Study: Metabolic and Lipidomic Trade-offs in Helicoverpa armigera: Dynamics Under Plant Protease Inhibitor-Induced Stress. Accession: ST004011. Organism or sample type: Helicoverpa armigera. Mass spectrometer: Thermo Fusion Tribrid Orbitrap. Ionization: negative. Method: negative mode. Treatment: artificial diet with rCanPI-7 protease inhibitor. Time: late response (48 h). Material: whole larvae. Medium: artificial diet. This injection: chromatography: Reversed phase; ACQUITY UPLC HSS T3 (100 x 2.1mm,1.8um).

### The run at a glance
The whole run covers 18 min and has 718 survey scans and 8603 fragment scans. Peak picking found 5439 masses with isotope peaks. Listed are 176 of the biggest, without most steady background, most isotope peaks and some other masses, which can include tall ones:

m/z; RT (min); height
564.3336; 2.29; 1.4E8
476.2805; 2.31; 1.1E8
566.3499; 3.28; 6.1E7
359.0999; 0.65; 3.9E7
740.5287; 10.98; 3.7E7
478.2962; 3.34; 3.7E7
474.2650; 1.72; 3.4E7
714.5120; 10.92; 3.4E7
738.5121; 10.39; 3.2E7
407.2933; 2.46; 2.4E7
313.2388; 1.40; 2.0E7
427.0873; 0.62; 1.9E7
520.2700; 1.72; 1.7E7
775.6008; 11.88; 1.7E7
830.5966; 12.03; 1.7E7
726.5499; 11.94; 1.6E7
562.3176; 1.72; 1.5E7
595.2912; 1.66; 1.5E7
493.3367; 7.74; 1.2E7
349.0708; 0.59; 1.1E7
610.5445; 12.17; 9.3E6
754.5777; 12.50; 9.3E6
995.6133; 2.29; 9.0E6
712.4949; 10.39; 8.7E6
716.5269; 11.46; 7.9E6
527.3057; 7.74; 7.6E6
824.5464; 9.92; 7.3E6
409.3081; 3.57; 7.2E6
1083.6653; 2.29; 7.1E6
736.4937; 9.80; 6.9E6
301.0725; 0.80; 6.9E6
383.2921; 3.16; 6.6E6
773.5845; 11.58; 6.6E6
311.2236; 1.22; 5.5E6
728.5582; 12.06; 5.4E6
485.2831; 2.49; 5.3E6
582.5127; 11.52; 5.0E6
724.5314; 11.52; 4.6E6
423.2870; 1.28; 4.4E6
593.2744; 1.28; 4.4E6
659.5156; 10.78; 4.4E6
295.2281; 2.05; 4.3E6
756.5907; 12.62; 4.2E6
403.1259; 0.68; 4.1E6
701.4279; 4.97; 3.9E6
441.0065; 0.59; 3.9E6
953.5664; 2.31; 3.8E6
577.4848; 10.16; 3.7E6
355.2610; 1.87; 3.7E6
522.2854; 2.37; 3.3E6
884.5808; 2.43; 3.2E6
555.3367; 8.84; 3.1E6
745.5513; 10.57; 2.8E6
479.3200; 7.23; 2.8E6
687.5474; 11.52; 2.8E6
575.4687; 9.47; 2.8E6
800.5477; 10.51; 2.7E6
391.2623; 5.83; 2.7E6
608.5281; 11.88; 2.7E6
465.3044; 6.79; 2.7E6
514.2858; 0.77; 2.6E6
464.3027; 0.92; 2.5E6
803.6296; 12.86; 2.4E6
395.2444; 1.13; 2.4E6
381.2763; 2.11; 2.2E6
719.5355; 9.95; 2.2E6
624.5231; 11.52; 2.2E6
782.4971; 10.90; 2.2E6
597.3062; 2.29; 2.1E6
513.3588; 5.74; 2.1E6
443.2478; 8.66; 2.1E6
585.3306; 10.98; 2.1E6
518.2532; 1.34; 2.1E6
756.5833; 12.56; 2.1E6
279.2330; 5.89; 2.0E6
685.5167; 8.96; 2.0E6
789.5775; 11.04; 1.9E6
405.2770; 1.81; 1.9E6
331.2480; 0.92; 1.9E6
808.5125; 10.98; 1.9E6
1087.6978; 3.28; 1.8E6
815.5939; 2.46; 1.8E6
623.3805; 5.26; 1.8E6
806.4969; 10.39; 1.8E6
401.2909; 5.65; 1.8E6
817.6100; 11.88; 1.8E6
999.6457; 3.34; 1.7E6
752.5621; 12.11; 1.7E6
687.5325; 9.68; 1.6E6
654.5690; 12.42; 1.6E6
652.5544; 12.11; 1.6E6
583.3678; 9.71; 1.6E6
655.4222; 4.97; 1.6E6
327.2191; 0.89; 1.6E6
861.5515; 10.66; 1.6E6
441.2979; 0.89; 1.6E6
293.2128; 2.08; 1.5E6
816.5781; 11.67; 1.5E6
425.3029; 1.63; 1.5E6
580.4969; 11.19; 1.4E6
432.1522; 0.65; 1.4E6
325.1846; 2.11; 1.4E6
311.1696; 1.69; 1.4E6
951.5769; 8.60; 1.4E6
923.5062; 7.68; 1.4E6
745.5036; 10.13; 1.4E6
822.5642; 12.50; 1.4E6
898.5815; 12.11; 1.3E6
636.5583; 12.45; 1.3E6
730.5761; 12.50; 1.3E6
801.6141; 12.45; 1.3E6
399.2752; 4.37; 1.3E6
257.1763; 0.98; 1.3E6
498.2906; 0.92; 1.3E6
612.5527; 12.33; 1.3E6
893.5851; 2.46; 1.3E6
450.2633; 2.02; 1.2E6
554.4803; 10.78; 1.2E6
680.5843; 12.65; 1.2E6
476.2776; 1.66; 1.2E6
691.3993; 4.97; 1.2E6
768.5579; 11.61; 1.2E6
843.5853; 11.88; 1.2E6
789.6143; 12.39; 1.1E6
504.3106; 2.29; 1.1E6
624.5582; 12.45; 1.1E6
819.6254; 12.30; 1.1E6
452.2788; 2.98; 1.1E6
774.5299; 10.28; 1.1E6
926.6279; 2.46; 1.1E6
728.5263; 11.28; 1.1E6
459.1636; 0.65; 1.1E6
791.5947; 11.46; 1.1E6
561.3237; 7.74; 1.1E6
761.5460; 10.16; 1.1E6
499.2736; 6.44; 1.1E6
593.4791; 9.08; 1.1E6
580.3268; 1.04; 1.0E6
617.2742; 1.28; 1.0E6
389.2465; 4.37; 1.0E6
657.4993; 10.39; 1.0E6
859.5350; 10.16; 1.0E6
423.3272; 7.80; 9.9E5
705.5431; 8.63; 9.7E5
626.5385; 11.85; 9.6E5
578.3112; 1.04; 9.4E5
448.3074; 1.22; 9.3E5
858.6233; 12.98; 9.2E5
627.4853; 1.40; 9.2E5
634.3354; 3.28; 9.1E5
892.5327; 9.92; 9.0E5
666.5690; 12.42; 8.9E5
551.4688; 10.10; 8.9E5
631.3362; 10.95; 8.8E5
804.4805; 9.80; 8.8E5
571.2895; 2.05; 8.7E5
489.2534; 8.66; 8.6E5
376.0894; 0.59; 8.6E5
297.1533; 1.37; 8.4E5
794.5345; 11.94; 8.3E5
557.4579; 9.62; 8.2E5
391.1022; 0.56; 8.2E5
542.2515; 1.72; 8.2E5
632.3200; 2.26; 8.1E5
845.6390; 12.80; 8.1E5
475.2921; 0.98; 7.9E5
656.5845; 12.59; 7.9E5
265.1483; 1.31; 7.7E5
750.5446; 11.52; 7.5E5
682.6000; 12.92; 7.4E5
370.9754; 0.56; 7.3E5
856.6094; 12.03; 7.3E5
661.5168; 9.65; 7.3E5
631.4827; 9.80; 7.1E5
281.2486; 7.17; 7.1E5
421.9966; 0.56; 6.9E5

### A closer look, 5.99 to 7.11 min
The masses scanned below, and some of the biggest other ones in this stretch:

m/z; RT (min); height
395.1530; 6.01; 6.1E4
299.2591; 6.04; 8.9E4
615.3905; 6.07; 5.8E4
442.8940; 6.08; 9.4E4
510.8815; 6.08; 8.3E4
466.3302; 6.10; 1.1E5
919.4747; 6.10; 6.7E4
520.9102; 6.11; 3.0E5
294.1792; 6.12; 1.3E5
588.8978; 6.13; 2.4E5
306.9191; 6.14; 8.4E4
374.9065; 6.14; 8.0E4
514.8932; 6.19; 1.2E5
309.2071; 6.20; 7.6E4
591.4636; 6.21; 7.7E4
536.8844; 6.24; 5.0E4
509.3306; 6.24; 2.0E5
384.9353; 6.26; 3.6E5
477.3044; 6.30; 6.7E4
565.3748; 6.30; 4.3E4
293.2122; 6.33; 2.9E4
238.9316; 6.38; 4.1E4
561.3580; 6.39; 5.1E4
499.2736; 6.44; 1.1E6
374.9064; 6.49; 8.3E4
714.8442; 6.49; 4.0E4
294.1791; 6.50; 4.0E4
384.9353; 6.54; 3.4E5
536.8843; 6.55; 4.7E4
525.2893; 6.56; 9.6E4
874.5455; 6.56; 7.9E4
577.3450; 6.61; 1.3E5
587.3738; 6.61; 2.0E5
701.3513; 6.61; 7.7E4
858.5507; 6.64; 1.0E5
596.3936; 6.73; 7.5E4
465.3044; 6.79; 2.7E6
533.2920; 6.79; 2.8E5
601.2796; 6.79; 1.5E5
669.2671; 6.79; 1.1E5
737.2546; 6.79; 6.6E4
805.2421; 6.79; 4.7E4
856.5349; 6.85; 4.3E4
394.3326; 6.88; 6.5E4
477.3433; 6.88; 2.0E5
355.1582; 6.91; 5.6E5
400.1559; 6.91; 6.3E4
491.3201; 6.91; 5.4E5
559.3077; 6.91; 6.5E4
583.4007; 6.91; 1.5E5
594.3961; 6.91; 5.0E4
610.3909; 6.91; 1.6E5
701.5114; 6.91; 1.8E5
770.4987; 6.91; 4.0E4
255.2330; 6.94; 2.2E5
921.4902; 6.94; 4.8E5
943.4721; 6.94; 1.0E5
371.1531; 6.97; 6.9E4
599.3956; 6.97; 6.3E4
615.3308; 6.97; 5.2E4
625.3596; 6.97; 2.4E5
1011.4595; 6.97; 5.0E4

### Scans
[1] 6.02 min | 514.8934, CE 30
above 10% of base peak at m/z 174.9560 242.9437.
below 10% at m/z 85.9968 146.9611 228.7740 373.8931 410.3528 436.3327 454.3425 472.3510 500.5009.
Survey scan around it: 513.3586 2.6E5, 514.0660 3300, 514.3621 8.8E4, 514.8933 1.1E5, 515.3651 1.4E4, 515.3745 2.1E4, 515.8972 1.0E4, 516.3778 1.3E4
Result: Reads as inorganic or metal-containing ion. Confidence 0.80. The spectrum may be mixed.

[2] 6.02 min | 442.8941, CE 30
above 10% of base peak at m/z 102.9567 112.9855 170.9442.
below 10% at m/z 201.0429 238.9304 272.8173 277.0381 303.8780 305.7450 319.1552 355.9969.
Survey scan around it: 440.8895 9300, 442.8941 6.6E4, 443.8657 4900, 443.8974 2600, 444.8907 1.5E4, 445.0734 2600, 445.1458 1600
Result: Reads as inorganic or metal-containing ion. Confidence 0.80.

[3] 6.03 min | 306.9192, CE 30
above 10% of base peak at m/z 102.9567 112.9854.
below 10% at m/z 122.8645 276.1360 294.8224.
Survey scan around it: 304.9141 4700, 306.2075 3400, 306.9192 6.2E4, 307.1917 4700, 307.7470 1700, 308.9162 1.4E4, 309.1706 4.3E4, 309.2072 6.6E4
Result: Reads as inorganic or metal-containing ion. Confidence 0.65.

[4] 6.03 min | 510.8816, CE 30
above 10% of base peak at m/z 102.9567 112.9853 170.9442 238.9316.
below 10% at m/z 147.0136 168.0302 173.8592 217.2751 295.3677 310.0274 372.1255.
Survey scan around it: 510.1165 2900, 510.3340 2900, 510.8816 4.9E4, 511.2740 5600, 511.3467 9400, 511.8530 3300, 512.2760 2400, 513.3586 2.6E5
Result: Reads as inorganic or metal-containing ion. Confidence 0.80.

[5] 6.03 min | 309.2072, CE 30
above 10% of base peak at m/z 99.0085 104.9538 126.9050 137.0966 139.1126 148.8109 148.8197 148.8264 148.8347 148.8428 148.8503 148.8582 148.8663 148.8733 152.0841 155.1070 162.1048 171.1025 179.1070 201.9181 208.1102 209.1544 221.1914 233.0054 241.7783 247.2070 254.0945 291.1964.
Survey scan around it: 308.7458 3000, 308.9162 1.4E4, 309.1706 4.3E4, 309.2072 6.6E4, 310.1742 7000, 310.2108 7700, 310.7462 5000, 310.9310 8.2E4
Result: Composition C18H29O4-; not identified further. Some main peaks are unassigned, so the spectrum may be mixed.

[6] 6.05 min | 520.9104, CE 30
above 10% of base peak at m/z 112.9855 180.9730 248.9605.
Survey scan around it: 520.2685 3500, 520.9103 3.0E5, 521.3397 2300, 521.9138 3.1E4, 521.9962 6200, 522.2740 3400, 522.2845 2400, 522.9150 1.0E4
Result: Reads as inorganic or metal-containing ion. Confidence 0.80.

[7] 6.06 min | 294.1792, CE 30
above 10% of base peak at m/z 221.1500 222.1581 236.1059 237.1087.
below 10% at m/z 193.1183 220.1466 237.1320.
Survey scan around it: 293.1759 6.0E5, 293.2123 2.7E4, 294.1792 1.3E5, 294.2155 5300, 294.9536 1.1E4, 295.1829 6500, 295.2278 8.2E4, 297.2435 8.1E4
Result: Composition C17H25O4-; not identified further. What was isolated is the M+1 isotope of that ion.

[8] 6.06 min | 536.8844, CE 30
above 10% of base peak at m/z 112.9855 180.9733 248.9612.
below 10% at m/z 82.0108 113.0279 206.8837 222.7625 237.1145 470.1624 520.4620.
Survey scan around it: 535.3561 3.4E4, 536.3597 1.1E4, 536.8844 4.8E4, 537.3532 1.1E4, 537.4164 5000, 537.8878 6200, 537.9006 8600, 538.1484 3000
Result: Reads as inorganic or metal-containing ion. Confidence 0.80.

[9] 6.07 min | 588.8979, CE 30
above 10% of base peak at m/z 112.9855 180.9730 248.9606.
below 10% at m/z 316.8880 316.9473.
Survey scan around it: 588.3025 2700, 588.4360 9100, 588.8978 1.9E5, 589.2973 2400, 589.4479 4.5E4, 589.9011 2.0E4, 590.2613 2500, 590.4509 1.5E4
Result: Reads as inorganic or metal-containing ion. Confidence 0.80.

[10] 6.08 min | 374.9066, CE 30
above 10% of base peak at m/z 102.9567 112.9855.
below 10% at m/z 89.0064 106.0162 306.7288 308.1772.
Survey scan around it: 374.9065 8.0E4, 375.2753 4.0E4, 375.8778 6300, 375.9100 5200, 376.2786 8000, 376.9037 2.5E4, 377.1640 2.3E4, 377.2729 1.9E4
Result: Likely salt cluster ion: C5H5O10ClNa5-. Confidence 0.88.

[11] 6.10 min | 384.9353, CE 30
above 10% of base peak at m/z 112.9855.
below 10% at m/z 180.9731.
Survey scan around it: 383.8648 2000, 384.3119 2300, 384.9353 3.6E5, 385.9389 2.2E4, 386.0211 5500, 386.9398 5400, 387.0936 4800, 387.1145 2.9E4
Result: Likely salt cluster ion: C6O6F9Na2-. Confidence 0.94.

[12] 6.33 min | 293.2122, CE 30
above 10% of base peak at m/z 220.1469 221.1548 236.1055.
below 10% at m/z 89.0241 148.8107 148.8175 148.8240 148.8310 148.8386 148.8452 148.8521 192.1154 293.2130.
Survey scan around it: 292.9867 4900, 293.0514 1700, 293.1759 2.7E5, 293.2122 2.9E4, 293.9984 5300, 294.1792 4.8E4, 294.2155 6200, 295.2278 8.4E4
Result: Ion formula probably C16H30NaO3-. This ion alone may not settle the call. Some main peaks are unassigned, so the spectrum may be mixed. The spectrum may be mixed.

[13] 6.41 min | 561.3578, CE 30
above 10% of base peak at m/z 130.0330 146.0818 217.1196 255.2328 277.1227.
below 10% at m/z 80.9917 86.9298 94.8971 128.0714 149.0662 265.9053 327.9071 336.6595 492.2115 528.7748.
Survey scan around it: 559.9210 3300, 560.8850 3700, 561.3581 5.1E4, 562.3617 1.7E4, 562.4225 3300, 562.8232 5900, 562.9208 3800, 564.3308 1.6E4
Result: Composition C28H53N2O7S-; not identified further. Confidence 0.91.
Peaks: 128.0714 = C6H10NO2-; 130.0330 = C5H8NOS-; 146.0818 = C6H12NO3-; 217.1196 = C9H17N2O4-; 255.2328 = C16H31O2-

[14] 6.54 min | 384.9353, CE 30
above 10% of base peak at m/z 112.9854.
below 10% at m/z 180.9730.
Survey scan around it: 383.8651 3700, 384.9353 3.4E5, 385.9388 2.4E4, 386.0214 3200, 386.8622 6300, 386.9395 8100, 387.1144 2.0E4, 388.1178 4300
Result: Likely salt cluster ion: C6O6F9Na2-. Confidence 0.96.

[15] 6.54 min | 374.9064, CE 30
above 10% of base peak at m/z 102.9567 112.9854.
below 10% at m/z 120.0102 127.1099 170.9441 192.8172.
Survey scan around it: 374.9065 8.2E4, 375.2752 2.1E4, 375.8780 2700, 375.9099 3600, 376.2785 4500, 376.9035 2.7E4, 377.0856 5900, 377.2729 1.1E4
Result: Likely salt cluster ion: C5H5O10ClNa5-. Confidence 0.97.

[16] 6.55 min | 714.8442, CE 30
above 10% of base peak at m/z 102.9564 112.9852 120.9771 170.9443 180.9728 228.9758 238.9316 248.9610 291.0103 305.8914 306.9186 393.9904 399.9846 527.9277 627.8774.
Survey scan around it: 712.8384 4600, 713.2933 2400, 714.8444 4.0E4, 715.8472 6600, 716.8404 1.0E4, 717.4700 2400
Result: Likely salt cluster ion: C10H10O20ClNa10-. Confidence 0.77.

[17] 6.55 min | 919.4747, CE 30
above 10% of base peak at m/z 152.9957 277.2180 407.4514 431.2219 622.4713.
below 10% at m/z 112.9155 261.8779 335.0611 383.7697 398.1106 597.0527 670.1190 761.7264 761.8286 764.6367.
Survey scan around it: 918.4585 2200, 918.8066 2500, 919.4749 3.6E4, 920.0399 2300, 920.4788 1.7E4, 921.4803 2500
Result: Ion formula probably C45H77O15P2-. A better scan would help confirm this. Confidence 0.77.
Possible structures for C45H78O15P2 [M-H]- (probability): CCCCCC=CCC=CCC=CCCCCC(=O)OCC(O)COP(=O)(O)OCC(O)COP(=O)(O)OCC(O)COC(=O)CCCCC=CCC=CCC=CCCCCC (12%); CCC=CCC=CCC=CCCCCCCCC(=O)OCC(O)COP(=O)(O)OCC(O)COP(=O)(O)OCC(O)COC(=O)CCCCCCCC=CCC=CCC=CCC (8%); CCC=CCC=CCC=CCCCCCCCC(=O)OCC(O)COP(=O)(O)OCC(O)COP(=O)(O)OCC(O)COC(=O)CCCCC=CCC=CCC=CCCCCC (7%); CCC=CC=CC=CCCCCCCCCCC(=O)OCC(O)COP(=O)(O)OCC(O)COP(=O)(O)OCC(O)COC(=O)CCCCCCCCCC=CC=CC=CCC (4%); something else (69%)
Peaks: 152.9957 = C3H6O5P-; 277.2180 = C18H29O2-

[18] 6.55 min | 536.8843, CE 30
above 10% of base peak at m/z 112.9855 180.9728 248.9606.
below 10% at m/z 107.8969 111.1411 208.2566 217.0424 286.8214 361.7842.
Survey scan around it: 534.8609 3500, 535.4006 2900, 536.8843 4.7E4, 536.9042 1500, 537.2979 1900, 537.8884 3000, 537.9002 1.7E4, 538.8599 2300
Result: Reads as inorganic or metal-containing ion. Confidence 0.80.

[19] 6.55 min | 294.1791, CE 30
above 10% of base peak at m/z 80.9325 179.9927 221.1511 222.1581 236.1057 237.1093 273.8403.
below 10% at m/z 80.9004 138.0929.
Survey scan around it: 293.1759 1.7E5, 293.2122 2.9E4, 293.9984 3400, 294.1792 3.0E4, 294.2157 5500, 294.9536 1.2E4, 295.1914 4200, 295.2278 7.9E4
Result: Composition C17H25O4-; not identified further. What was isolated is the M+1 isotope of that ion.

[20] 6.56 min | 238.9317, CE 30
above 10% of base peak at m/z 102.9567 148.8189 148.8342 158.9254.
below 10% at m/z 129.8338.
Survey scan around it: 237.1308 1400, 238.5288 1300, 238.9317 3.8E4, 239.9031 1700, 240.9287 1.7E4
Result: Reads as inorganic or metal-containing ion. Confidence 0.80.

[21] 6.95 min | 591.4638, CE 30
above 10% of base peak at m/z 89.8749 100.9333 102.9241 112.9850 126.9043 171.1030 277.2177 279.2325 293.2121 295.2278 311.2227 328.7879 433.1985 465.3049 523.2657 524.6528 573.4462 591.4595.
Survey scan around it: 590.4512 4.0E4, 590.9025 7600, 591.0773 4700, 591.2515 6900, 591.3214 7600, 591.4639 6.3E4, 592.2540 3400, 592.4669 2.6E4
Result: Composition C36H63O6-; not identified further. Confidence 0.98. Likely class: Fatty Acyls.
Peaks: 171.1030 = C9H15O3-; 277.2177 = C18H29O2-; 279.2325 = C18H31O2-; 293.2121 = C18H29O3-; 295.2278 = C18H31O3-; 311.2227 = C18H31O4-; 591.4595 = precursor

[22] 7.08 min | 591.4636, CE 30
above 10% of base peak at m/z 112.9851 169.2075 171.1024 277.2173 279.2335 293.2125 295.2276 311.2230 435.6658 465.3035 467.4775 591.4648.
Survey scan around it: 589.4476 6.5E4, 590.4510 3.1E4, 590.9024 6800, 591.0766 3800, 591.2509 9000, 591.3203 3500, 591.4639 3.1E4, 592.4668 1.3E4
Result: Composition C36H63O6-; not identified further. Confidence 0.98. Likely class: Fatty Acyls.
Peaks: 171.1024 = C9H15O3-; 277.2173 = C18H29O2-; 279.2335 = C18H31O2-; 293.2125 = C18H29O3-; 295.2276 = C18H31O3-; 311.2230 = C18H31O4-; 591.4648 = precursor

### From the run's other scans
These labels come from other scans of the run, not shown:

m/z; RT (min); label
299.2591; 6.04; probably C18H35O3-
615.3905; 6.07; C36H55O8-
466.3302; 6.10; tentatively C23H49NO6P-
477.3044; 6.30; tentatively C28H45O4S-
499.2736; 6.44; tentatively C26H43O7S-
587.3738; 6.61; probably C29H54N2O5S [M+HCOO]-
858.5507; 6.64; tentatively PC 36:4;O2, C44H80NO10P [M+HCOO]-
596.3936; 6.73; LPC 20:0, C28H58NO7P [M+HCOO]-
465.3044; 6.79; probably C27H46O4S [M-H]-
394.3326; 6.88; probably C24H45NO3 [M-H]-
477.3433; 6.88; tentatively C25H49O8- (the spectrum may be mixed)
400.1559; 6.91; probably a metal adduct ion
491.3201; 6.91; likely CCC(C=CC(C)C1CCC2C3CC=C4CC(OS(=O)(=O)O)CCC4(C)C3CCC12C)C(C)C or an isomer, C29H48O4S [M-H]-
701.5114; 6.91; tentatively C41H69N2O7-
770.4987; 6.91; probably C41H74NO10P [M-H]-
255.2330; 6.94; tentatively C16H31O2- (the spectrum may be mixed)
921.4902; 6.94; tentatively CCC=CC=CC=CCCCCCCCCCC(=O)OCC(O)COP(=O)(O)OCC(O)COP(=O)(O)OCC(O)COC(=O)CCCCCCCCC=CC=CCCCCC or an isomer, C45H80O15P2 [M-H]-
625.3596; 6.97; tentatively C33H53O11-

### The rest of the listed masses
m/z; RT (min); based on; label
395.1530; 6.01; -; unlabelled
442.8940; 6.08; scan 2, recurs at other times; probably an inorganic or metal-containing ion (perhaps background, or a peak's tail)
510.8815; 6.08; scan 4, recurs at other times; probably an inorganic or metal-containing ion (perhaps background, or a peak's tail)
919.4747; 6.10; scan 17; tentatively C45H77O15P2-
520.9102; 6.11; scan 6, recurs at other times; probably an inorganic or metal-containing ion (perhaps background, or a peak's tail)
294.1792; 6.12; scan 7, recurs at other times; perhaps an isotope peak of C17H25O4- (perhaps background, or a peak's tail)
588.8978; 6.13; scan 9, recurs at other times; probably an inorganic or metal-containing ion (perhaps background, or a peak's tail)
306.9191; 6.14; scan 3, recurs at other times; probably an inorganic or metal-containing ion (perhaps background, or a peak's tail)
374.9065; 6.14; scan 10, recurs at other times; probably a salt cluster ion (perhaps background, or a peak's tail)
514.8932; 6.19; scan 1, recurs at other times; probably an inorganic or metal-containing ion (perhaps background, or a peak's tail)
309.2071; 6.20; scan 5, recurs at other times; probably C18H29O4- (the spectrum may be mixed) (perhaps background, or a peak's tail)
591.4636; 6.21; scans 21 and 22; C36H63O6-
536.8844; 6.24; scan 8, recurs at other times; probably an inorganic or metal-containing ion (perhaps background, or a peak's tail)
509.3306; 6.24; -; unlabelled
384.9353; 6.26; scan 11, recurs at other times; probably a salt cluster ion (perhaps background, or a peak's tail)
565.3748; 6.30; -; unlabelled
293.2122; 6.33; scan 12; tentatively C16H30NaO3- (the spectrum may be mixed)
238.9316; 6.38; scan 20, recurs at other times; probably an inorganic or metal-containing ion (perhaps background, or a peak's tail)
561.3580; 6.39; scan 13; C28H53N2O7S-
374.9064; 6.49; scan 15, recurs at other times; probably a salt cluster ion (perhaps background, or a peak's tail)
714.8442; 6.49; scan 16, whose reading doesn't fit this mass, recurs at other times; unlabelled (perhaps background, or a peak's tail)
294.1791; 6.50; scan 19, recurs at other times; perhaps an isotope peak of C17H25O4- (perhaps background, or a peak's tail)
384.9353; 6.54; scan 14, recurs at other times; probably a salt cluster ion (perhaps background, or a peak's tail)
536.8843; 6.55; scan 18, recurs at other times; probably an inorganic or metal-containing ion (perhaps background, or a peak's tail)
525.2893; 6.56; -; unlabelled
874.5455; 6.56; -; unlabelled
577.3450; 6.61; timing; probably [M+Cl]- of the molecule that gives 587.3738 (C29H54N2O5S)
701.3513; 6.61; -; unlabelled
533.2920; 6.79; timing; probably [M-H+HCOONa]- of the molecule that gives 465.3044 (C27H46O4S)
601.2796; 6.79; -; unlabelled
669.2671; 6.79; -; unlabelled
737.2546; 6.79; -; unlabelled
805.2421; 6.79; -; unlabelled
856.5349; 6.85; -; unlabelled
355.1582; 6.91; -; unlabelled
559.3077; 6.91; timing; probably [M-H+HCOONa]- of the molecule that gives 491.3201 (C29H48O4S)
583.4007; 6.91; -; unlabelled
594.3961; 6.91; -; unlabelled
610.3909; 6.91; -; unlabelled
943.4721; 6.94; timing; probably [M+Na-2H]- of the molecule that gives 921.4902 (C45H80O15P2)
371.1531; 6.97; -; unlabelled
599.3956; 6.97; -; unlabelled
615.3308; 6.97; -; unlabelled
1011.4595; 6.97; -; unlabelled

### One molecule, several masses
- At 6.61 min, 2 masses probably come from one molecule, C29H54N2O5S: 587.3738 [M+HCOO]- and 577.3450 [M+Cl]-.
- At 6.79 min, 2 masses probably come from one molecule, C27H46O4S: 465.3044 [M-H]- and 533.2920 [M-H+HCOONa]-.
- At 6.91 min, 2 masses probably come from one molecule, likely CCC(C=CC(C)C1CCC2C3CC=C4CC(OS(=O)(=O)O)CCC4(C)C3CCC12C)C(C)C or an isomer (C29H48O4S): 491.3201 [M-H]- and 559.3077 [M-H+HCOONa]-.
- At 6.94 min, 2 masses probably come from one molecule, tentatively CCC=CC=CC=CCCCCCCCCCC(=O)OCC(O)COP(=O)(O)OCC(O)COP(=O)(O)OCC(O)COC(=O)CCCCCCCCC=CC=CCCCCC or an isomer (C45H80O15P2): 921.4902 [M-H]- and 943.4721 [M+Na-2H]-.